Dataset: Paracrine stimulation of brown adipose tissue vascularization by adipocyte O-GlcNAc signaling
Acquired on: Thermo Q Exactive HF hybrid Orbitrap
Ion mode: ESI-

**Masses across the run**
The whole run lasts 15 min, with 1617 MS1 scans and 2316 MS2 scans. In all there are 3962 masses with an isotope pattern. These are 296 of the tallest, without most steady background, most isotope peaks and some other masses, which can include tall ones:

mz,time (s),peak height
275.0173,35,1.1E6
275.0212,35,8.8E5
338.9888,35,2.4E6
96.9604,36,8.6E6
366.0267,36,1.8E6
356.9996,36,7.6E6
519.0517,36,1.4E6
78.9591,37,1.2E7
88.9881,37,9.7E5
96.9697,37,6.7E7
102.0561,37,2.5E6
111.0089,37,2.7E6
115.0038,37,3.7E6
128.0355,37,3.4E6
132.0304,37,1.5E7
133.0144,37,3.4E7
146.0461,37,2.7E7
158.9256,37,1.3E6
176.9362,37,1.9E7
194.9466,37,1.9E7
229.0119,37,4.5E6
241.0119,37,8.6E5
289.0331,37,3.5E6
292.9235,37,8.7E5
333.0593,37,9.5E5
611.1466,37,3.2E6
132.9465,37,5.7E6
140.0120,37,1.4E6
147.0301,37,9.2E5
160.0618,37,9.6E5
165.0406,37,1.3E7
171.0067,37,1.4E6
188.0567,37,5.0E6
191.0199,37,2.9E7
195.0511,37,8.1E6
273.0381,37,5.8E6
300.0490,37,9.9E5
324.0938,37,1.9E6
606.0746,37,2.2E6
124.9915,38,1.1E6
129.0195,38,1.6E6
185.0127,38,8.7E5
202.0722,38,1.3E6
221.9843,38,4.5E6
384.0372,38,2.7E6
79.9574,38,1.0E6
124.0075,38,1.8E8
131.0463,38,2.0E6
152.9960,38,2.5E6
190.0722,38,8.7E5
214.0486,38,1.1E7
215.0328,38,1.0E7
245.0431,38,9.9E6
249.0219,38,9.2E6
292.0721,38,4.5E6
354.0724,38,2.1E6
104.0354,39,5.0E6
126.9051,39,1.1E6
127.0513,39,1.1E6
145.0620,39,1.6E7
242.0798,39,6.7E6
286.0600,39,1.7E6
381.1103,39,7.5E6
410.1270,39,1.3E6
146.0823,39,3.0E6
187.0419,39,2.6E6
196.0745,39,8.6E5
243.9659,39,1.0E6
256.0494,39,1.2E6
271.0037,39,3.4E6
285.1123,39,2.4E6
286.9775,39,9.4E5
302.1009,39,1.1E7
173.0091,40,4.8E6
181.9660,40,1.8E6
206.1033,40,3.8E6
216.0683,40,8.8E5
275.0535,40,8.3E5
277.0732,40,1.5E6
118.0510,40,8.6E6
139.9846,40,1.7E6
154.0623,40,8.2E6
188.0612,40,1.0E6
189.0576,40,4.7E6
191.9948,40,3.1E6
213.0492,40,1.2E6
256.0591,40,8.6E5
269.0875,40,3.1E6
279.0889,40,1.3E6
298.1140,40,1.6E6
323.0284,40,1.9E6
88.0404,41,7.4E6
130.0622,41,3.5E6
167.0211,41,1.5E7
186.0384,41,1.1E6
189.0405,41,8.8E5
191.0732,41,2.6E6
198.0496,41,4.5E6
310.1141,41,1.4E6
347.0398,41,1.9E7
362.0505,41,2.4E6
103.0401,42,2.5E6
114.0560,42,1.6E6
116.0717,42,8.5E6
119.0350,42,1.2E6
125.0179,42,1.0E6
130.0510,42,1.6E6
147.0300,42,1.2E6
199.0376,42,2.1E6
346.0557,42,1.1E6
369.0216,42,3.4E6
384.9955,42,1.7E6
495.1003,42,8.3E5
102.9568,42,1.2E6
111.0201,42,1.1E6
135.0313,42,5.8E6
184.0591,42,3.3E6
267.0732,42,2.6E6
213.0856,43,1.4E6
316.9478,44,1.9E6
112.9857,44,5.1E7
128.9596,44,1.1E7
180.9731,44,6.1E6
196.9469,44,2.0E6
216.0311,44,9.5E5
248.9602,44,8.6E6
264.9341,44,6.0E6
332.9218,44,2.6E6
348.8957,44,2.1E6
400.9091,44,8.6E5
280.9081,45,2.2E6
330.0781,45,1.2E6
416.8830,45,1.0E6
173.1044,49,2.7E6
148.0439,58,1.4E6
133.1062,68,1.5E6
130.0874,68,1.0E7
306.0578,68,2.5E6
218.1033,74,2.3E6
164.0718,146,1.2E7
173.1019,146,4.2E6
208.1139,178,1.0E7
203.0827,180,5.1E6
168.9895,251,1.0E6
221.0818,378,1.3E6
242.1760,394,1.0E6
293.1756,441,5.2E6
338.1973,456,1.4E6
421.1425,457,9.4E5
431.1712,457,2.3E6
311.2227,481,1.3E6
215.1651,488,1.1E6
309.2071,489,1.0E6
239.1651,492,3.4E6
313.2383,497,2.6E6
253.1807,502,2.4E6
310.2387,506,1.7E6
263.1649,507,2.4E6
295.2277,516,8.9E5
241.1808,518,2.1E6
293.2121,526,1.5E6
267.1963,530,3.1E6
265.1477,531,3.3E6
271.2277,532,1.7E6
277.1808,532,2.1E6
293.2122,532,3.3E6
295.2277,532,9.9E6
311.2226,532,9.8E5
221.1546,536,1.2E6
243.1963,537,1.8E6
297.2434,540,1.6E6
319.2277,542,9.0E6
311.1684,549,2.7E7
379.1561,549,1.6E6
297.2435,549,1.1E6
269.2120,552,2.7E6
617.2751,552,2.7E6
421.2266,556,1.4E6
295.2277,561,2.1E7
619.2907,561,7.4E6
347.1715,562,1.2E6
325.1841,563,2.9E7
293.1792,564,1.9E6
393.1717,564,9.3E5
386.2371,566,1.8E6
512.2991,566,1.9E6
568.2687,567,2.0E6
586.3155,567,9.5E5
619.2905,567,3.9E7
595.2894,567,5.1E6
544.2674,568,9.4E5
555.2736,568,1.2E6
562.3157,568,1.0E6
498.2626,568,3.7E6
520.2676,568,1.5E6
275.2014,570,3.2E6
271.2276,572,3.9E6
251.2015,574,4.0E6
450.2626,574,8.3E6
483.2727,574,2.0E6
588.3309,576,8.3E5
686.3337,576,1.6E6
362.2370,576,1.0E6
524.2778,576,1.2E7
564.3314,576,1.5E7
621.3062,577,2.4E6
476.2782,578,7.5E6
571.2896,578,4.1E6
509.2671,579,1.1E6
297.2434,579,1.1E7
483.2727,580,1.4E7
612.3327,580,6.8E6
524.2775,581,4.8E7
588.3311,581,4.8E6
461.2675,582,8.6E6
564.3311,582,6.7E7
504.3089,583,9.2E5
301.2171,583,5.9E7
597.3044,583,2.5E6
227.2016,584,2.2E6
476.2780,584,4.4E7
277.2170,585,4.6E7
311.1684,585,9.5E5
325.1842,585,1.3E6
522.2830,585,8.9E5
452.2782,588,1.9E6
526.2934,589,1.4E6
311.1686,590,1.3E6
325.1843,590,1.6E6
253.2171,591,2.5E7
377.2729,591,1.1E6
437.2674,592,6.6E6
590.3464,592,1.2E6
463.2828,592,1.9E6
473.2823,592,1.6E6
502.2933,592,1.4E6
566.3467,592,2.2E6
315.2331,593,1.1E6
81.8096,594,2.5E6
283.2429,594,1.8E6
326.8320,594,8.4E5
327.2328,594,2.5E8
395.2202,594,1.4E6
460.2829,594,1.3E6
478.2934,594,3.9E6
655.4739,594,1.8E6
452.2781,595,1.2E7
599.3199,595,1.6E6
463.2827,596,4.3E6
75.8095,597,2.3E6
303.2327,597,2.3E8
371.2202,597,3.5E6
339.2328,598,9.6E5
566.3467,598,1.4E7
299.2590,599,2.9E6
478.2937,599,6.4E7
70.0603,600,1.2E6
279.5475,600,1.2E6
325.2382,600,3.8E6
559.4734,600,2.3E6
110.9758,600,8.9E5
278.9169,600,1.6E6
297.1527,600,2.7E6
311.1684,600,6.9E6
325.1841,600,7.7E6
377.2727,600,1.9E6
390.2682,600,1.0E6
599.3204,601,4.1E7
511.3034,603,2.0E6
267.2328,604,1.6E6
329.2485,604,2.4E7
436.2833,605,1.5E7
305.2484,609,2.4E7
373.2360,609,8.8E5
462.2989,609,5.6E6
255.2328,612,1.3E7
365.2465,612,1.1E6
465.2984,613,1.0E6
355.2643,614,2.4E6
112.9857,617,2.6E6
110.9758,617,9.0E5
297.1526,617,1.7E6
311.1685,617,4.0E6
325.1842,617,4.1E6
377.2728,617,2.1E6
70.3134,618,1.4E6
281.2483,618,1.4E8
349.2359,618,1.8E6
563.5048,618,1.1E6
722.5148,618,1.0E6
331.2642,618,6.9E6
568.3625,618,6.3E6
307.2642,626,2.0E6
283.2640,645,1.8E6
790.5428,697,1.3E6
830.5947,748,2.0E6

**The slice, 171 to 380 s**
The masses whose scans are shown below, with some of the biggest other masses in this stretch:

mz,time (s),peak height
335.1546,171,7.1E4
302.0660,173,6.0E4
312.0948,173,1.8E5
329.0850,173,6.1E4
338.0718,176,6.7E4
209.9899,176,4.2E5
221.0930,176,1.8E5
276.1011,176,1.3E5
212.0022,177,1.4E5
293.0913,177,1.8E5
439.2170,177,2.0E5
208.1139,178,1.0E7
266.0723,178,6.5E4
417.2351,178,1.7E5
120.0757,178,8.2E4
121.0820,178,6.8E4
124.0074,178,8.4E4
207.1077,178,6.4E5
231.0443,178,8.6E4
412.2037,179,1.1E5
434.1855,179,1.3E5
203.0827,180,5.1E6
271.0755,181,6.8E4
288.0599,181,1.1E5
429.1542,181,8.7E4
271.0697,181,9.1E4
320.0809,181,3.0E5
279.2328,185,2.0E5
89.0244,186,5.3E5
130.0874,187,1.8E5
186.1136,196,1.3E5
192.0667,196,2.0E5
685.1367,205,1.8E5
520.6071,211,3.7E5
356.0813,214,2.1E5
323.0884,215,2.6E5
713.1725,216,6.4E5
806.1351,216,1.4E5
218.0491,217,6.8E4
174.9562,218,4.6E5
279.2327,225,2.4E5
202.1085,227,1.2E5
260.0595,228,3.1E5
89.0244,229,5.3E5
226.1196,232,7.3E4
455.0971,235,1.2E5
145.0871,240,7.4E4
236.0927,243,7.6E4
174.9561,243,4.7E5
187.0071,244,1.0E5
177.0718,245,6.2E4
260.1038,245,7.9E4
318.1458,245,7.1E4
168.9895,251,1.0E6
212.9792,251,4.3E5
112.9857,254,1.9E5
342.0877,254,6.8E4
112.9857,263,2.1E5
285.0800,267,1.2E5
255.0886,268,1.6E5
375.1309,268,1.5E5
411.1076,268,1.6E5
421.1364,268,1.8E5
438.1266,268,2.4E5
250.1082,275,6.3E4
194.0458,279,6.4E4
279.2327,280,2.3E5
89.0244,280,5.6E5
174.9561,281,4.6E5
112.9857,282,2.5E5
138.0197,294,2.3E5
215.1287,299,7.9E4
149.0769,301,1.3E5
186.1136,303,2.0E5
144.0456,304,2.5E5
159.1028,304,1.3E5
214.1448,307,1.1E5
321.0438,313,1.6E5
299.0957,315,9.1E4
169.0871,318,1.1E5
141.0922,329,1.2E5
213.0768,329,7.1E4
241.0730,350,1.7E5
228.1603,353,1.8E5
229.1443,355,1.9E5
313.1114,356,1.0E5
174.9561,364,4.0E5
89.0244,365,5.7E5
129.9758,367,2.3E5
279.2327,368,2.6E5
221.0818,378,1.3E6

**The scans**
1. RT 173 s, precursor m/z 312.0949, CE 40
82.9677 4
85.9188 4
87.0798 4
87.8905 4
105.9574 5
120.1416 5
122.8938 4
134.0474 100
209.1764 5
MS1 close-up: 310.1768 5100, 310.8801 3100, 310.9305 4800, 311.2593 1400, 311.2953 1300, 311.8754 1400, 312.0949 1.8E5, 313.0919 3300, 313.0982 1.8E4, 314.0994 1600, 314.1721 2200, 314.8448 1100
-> Tentative composition C11H14N5O6-. Confidence 0.71.
Fragment ions:
- 134.0474: C5H4N5- (C6H10O6 lost)

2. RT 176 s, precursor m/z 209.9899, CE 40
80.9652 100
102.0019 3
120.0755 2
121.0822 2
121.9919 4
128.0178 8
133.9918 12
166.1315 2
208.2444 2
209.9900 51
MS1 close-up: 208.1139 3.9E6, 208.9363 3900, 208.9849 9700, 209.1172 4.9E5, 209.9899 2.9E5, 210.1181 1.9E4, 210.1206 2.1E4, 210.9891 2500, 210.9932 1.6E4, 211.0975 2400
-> C5H8NO4S2-; most likely C5H9NO4S2 as [M-H]-. No structure assigned. Confidence 0.99.
Fragment ions:
- 80.9652: HO3S- (C5H7NOS lost)
- 128.0178: C5H6NOS- (H2O3S lost)
- 133.9918: C3H4NO3S- (C2H4OS lost)
- 209.9900: C5H8NO4S2- (precursor)

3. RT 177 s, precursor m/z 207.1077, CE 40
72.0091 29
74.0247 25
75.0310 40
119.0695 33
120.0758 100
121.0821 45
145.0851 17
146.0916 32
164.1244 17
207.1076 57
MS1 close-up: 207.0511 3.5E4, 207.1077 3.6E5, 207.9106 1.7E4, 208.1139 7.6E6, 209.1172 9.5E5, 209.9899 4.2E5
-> Unassigned.

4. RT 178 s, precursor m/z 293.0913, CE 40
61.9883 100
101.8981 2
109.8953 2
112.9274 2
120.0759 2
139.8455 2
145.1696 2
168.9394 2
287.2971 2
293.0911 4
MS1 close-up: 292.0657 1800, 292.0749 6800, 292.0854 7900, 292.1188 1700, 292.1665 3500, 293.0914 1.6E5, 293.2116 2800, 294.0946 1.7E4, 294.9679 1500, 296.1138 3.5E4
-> Candidate ion formulas, none certain: C10H18N2O6P- 0.21; C17H13N2O3- 0.11.

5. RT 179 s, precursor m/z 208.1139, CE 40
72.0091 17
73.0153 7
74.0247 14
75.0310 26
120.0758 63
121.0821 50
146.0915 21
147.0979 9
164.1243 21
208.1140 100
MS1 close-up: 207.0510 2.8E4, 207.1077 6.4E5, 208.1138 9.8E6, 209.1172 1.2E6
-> Neutral losses: CO2 to 164.1243.

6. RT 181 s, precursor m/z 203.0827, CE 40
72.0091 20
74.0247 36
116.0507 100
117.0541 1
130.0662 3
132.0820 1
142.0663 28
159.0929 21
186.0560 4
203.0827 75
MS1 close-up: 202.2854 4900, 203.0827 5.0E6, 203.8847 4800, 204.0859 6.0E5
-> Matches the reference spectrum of Tryptophan. Formula C11H12N2O2, ion [M-H]-, structure NC(Cc1c[nH]c2ccccc12)C(=O)O.
Fragment ions:
- 72.0091: C2H2NO2- (C9H9N lost)
- 74.0247: C2H4NO2- glycinate
- 116.0507: C8H6N- from *c1c[nH]c2ccccc12
- 130.0662: C9H8N- from *Cc1c[nH]c2ccccc12
- 132.0820: C9H10N- (C2HNO2 lost)
- 142.0663: C10H8N- (CH3NO2 lost)
- 159.0929: C10H11N2- (CO2 lost)
- 186.0560: C11H8NO2- (NH3 lost)
- 203.0827: C11H11N2O2- (precursor)

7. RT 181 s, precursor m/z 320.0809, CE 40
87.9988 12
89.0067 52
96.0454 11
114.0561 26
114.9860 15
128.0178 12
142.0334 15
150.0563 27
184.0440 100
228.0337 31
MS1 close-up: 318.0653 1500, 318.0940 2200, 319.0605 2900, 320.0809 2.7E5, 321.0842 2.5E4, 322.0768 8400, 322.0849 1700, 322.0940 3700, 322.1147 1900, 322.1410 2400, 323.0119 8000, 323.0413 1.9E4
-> Candidate ion formulas, none certain: C12H18NO7S- 0.83. The first would be C12H19NO7S as [M-H]-. Under C12H18NO7S-: fragments: 228.0337 C9H10NO4S-, 184.0440 C8H10NO2S-, 150.0563 C8H8NO2-, 142.0334 C6H8NOS-, 128.0178 C5H6NOS-, 114.9860 C4H3O2S-, 114.0561 C5H8NO2-, 96.0454 C5H6NO-, 89.0067 C3H5OS-.

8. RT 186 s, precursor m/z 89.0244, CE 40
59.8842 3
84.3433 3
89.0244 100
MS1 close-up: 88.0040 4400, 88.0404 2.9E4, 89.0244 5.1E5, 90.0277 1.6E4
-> Composition C3H5O3-; not identified further. This scan alone may not settle the call.

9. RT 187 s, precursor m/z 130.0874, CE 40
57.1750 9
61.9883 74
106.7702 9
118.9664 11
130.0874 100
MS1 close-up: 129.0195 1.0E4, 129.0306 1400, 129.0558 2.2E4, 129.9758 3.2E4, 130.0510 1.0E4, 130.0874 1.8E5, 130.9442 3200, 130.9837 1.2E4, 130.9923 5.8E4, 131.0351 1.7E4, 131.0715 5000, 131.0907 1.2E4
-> Composition C6H12NO2-; not identified further. This scan alone may not settle the call.

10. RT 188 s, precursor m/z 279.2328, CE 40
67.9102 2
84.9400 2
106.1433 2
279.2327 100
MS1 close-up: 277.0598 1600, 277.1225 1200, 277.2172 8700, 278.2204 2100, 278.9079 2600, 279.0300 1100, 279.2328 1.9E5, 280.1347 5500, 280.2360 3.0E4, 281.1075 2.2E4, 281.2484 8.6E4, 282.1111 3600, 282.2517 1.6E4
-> Tentative composition C18H31O2-.

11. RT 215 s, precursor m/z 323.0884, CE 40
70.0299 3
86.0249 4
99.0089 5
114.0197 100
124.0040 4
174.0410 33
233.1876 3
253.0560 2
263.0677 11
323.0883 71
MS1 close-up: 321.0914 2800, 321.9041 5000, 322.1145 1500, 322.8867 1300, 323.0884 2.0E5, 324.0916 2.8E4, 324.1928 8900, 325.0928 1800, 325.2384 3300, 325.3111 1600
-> Candidate ion formulas, none certain: C14H15N2O7- 0.79. The first would be C14H16N2O7 as [M-H]-. Under C14H15N2O7-: fragments: 263.0677 C12H11N2O5-, 174.0410 C6H8NO5-, 114.0197 C4H4NO3-, 99.0089 C4H3O3-, 86.0249 C3H4NO2-. Neutral losses: C2H4O2 to 263.0677.

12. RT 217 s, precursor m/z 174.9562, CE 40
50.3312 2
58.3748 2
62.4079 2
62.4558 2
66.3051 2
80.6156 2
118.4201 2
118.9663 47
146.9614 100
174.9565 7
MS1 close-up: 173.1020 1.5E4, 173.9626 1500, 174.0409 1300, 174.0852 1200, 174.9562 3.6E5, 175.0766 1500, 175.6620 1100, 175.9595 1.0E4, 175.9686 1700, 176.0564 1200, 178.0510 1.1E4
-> Reads as inorganic or metal-containing ion. This scan alone may not settle the call. Confidence 0.76.

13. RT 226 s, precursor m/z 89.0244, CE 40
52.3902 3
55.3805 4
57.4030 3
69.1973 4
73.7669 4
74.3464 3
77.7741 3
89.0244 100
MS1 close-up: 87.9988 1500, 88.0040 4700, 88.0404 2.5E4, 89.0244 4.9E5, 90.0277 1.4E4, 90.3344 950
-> Composition C3H5O3-; not identified further. This scan alone may not settle the call.

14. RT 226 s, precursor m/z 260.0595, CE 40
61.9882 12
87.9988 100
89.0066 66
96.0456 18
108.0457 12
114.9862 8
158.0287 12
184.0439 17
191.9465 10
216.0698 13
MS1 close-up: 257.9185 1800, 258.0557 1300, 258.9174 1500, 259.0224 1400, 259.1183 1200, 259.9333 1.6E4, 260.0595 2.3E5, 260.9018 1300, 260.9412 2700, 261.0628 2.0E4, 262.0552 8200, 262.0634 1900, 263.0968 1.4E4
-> Composition C10H14NO5S-; not identified further. Confidence 0.99.
Fragment ions:
- 89.0066: C3H5OS- (C7H9NO4 lost)
- 96.0456: C5H6NO- (C5H8O4S lost)
- 108.0457: C6H6NO- (C4H8O4S lost)
- 114.9862: C4H3O2S- (C6H11NO3 lost)
- 158.0287: C6H8NO2S- (C4H6O3 lost)
- 184.0439: C8H10NO2S- (C2H4O3 lost)
- 216.0698: C9H14NO3S- (CO2 lost)

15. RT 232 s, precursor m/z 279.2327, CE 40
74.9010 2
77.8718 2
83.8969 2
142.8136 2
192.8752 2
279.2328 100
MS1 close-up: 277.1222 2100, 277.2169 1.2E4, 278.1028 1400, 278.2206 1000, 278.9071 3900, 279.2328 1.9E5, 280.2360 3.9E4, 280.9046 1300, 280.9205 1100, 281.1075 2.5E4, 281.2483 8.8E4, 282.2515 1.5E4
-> Tentative composition C18H31O2-.

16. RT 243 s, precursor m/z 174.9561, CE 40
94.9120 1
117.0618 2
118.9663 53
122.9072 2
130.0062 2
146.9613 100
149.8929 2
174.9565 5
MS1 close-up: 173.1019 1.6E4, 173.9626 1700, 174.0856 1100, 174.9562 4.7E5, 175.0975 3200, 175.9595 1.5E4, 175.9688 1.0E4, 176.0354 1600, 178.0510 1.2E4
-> Reads as inorganic or metal-containing ion. This scan alone may not settle the call. Confidence 0.78.

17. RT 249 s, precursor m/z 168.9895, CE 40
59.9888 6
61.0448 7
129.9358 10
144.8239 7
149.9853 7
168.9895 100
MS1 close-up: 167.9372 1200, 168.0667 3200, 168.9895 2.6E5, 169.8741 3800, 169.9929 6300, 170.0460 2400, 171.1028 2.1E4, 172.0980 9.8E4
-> Reads as inorganic or metal-containing ion. Confidence 0.65.

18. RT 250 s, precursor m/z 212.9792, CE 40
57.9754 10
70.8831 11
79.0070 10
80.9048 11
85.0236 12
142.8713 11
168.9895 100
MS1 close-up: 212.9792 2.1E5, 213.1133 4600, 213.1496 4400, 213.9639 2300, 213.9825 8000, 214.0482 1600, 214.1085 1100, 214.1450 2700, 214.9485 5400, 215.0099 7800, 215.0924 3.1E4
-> [M-H]- of C4HF7O2; best candidate, uncertain: PFBA, O=C(O)C(F)(F)C(F)(F)C(F)(F)F. Confidence 0.64. Class: Alkyl halides.
Possible structures for C4HF7O2 [M-H]- (probability):
- PFBA, O=C(O)C(F)(F)C(F)(F)C(F)(F)F 0.64
- 2,3,3,3-tetrafluoro-2-(trifluoromethyl)propanoic acid, O=C(O)C(F)(C(F)(F)F)C(F)(F)F 0.04
- something else 0.32
Fragment ions:
- 168.9895: C3F7- (CO2 lost)

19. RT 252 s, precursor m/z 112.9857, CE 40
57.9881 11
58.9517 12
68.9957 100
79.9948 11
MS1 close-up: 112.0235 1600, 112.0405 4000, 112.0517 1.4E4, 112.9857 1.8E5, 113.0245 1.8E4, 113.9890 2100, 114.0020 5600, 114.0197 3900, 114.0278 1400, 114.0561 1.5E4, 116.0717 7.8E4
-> Composition C2F3O2-; not identified further. Confidence 0.94. Class: Carboxylic acids and derivatives.
Fragment ions:
- 68.9957: CF3- (CO2 lost)

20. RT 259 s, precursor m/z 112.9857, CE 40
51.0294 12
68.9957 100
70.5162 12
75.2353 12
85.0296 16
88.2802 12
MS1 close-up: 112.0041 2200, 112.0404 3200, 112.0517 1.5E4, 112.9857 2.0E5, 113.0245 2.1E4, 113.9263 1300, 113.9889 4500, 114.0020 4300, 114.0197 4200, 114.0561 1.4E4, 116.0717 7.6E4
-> Composition C2F3O2-; not identified further. Confidence 0.99. Class: Carboxylic acids and derivatives.
Fragment ions:
- 68.9957: CF3- (CO2 lost)

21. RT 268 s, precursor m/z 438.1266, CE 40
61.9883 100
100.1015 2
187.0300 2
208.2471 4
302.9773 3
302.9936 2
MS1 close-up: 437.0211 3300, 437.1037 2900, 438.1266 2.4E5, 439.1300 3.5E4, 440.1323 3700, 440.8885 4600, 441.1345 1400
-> No annotation.

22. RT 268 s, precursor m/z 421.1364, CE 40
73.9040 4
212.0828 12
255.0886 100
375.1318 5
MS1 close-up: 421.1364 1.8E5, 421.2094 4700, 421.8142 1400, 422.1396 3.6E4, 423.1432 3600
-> Composition C18H21N4O8-; not identified further. Confidence 1.00. Class: Pteridines and derivatives.
Fragment ions:
- 212.0828: C12H10N3O-
- 375.1318: C17H19N4O6- (CH2O2 lost)

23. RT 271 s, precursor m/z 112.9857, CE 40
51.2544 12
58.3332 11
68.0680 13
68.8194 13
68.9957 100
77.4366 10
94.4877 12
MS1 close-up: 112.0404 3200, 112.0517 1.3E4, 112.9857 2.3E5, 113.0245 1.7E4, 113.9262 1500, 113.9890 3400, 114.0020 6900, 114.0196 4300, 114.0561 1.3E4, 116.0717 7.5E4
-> Composition C2F3O2-; not identified further. Confidence 0.98. Class: Carboxylic acids and derivatives. This scan alone may not settle the call.
Fragment ions:
- 68.9957: CF3- (CO2 lost)

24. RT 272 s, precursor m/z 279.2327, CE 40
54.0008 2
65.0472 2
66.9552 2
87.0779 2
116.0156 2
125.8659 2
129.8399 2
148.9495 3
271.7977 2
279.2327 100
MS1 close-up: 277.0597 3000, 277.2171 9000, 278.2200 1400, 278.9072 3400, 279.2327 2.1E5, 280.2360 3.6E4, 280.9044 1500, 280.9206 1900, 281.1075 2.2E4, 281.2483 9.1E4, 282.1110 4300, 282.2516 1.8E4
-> Tentative composition C18H31O2-.

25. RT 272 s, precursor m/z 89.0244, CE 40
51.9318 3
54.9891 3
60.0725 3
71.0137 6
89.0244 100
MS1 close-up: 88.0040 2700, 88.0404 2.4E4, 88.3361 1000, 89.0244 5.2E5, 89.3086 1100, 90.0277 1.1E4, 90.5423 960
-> C3H5O3-; most likely C3H6O3 as [M-H]-. No structure assigned.

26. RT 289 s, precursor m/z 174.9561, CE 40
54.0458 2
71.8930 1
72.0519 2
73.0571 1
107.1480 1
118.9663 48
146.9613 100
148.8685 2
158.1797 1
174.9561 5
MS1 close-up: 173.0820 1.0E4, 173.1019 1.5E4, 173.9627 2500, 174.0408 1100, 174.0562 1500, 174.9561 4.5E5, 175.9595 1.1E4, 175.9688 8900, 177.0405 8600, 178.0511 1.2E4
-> Reads as calcium adduct ion (CaC3H3O6-). This scan alone may not settle the call. Confidence 0.87.

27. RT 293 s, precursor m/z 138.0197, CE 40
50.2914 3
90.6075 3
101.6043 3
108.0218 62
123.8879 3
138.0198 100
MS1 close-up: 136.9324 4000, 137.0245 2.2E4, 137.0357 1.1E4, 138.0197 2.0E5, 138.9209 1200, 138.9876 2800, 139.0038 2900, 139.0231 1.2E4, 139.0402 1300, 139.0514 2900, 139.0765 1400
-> Composition C6H4NO3-; not identified further. This scan alone may not settle the call.

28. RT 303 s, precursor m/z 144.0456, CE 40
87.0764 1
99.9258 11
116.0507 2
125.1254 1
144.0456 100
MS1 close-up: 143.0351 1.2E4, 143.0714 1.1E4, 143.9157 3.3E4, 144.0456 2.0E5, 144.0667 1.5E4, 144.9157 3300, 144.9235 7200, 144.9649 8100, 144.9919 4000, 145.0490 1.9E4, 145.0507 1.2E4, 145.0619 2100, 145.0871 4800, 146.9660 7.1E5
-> C9H6NO-; most likely C9H7NO as [M-H]-. No structure assigned.

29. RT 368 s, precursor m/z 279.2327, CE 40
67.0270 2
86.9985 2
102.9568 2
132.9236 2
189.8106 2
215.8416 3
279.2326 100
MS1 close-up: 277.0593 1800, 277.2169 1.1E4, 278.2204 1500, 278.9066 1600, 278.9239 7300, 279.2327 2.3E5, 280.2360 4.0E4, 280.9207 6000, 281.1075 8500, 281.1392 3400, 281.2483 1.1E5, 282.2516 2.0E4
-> Tentative composition C18H31O2-.

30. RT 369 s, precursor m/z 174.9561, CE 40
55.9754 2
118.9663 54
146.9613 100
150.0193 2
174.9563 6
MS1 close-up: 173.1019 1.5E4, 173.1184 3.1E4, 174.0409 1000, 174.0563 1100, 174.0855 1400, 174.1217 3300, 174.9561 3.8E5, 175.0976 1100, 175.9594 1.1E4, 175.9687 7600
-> Tentative composition CH5O6P2-. Confidence 0.52.
Possible structures for CH6O6P2 [M-H]- (probability):
- Medronic acid, O=P(O)(O)CP(=O)(O)O 0.41
- something else 0.59
Fragment ions:
- 146.9613: H5O5P2- (CO lost)
- 174.9563: CH5O6P2- (precursor)

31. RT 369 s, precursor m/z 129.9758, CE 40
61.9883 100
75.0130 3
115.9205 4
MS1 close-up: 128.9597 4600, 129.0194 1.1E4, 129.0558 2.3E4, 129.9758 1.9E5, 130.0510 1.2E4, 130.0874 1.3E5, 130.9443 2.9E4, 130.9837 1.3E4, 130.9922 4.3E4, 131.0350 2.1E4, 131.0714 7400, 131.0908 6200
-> Reads as inorganic or metal-containing ion. This scan alone may not settle the call. Confidence 0.78.

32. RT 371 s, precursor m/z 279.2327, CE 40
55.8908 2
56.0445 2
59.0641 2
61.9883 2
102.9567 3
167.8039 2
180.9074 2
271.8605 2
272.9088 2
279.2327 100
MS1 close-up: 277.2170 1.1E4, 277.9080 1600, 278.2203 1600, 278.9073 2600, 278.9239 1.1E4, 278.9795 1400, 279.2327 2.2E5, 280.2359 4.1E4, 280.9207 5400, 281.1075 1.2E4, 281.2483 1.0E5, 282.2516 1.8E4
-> Tentative composition C18H31O2-.

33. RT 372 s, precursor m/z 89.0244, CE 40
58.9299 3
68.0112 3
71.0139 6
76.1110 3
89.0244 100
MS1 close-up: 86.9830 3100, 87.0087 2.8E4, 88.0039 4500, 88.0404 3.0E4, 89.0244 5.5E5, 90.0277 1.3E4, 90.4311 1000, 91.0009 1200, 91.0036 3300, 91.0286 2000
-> C3H5O3-; most likely C3H6O3 as [M-H]-. No structure assigned.

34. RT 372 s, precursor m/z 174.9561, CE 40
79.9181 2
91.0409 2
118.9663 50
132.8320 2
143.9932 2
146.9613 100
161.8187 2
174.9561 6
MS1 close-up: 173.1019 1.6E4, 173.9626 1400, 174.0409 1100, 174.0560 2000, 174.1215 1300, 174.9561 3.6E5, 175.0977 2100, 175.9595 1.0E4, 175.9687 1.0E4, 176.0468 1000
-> Reads as inorganic or metal-containing ion. This scan alone may not settle the call. Confidence 0.78.

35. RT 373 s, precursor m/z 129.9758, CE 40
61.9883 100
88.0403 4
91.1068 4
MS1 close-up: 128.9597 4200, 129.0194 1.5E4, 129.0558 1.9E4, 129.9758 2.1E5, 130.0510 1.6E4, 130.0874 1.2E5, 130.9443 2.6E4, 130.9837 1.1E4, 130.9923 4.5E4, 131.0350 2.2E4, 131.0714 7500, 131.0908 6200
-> Reads as inorganic or metal-containing ion. This scan alone may not settle the call. Confidence 0.78.

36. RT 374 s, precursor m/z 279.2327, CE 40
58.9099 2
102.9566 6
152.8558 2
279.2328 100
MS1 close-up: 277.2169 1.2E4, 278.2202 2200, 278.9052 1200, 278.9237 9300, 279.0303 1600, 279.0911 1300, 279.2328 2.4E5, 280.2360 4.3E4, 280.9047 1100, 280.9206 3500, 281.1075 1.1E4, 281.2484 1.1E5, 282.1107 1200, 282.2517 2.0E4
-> Tentative composition C18H31O2-. This scan alone may not settle the call.

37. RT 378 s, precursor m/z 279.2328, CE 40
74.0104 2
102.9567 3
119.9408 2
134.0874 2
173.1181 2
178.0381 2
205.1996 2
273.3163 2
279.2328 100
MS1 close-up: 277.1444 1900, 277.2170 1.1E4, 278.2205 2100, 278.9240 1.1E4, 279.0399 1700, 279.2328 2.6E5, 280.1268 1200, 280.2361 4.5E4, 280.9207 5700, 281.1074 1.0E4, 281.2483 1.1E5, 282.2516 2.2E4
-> Tentative composition C18H31O2-.

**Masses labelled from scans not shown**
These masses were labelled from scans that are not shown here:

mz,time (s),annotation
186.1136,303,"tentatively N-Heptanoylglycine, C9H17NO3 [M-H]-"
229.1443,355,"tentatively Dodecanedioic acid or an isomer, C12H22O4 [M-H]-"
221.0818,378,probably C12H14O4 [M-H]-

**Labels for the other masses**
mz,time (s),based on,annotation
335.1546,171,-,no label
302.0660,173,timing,probably [M+Cl]- of the molecule that gives 312.0948 (tentatively C10H13N5O4)
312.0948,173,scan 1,"tentatively C11H14N5O6-, which with 302.0660 and 329.0850 fits [M+HCOO]- of C10H13N5O4"
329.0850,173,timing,probably [M+NO3]- of the molecule that gives 312.0948 (tentatively C10H13N5O4)
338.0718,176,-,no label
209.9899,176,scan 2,probably C5H9NO4S2 [M-H]-
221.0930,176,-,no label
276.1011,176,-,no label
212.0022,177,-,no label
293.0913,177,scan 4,no label
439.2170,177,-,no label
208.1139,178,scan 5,no label
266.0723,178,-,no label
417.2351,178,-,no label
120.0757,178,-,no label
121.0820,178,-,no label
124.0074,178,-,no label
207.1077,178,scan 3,no label
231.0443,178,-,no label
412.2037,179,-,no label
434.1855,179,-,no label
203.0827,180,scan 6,"putatively Tryptophan, C11H12N2O2 [M-H]-"
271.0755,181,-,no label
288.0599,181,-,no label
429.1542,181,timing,probably [2M+Na-2H]- of the molecule that gives 203.0827 (putatively Tryptophan)
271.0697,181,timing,probably [M-H+HCOONa]- of the molecule that gives 203.0827 (putatively Tryptophan)
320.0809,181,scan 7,no label
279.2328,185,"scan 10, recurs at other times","tentatively C18H31O2- (perhaps background, or a peak's tail)"
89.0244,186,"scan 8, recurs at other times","probably C3H5O3- (perhaps background, or a peak's tail)"
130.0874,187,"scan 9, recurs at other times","probably C6H12NO2- (perhaps background, or a peak's tail)"
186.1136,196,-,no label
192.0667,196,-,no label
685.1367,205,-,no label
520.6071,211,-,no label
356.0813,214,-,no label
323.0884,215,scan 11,no label
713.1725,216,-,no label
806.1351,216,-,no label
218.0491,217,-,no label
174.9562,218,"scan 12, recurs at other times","probably an inorganic or metal-containing ion (perhaps background, or a peak's tail)"
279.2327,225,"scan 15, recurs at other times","tentatively C18H31O2- (perhaps background, or a peak's tail)"
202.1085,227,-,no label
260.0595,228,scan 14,C10H14NO5S-
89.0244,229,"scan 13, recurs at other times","probably C3H5O3- (perhaps background, or a peak's tail)"
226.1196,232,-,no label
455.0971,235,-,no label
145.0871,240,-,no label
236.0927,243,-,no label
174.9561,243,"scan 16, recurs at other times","probably an inorganic or metal-containing ion (perhaps background, or a peak's tail)"
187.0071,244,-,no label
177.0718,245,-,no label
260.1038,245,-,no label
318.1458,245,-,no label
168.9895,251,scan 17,probably an inorganic or metal-containing ion
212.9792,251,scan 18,"tentatively PFBA, C4HF7O2 [M-H]-, usually a lab contaminant"
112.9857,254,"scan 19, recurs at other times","C2F3O2- (perhaps background, or a peak's tail)"
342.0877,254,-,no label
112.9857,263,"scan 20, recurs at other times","C2F3O2- (perhaps background, or a peak's tail)"
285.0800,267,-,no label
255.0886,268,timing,probably an in-source fragment of the molecule that gives 421.1364 (C17H20N4O6)
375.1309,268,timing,probably [M-H]- of the molecule that gives 421.1364 (C17H20N4O6)
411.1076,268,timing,probably [M+Cl]- of the molecule that gives 421.1364 (C17H20N4O6)
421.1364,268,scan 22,"C18H21N4O8-, which with 375.1309, 411.1076, 438.1266 and 255.0886 fits [M+HCOO]- of C17H20N4O6"
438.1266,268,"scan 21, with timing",probably [M+NO3]- of the molecule that gives 421.1364 (C17H20N4O6)
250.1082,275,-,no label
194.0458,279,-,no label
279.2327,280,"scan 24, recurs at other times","tentatively C18H31O2- (perhaps background, or a peak's tail)"
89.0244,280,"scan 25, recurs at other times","probably C3H6O3 [M-H]- (perhaps background, or a peak's tail)"
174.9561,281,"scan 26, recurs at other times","probably a calcium adduct ion (perhaps background, or a peak's tail)"
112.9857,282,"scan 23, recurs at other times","probably C2F3O2- (perhaps background, or a peak's tail)"
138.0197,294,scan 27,probably C6H4NO3-
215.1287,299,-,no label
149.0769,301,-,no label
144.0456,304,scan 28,probably C9H7NO [M-H]-
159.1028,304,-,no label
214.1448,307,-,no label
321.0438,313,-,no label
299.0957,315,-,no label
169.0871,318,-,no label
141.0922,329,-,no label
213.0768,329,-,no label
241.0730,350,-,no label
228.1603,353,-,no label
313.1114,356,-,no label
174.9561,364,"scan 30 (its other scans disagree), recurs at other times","tentatively CH5O6P2- (perhaps background, or a peak's tail)"
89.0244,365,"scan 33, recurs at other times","probably C3H6O3 [M-H]- (perhaps background, or a peak's tail)"
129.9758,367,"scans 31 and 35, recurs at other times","probably an inorganic or metal-containing ion (perhaps background, or a peak's tail)"
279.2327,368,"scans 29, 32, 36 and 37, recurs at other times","tentatively C18H31O2- (perhaps background, or a peak's tail)"

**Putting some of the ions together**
- At 173 s, 3 masses probably come from one molecule, C10H13N5O4: 312.0948 [M+HCOO]-, 302.0660 [M+Cl]- and 329.0850 [M+NO3]-.
- At 180 s, 3 masses probably come from one molecule, putatively Tryptophan (C11H12N2O2): 203.0827 [M-H]-, 271.0697 [M-H+HCOONa]- and 429.1542 [2M+Na-2H]-.
- At 268 s, 5 masses probably come from one molecule, C17H20N4O6: 421.1364 [M+HCOO]-, 375.1309 [M-H]-, 411.1076 [M+Cl]-, 438.1266 [M+NO3]- and 255.0886 fragment.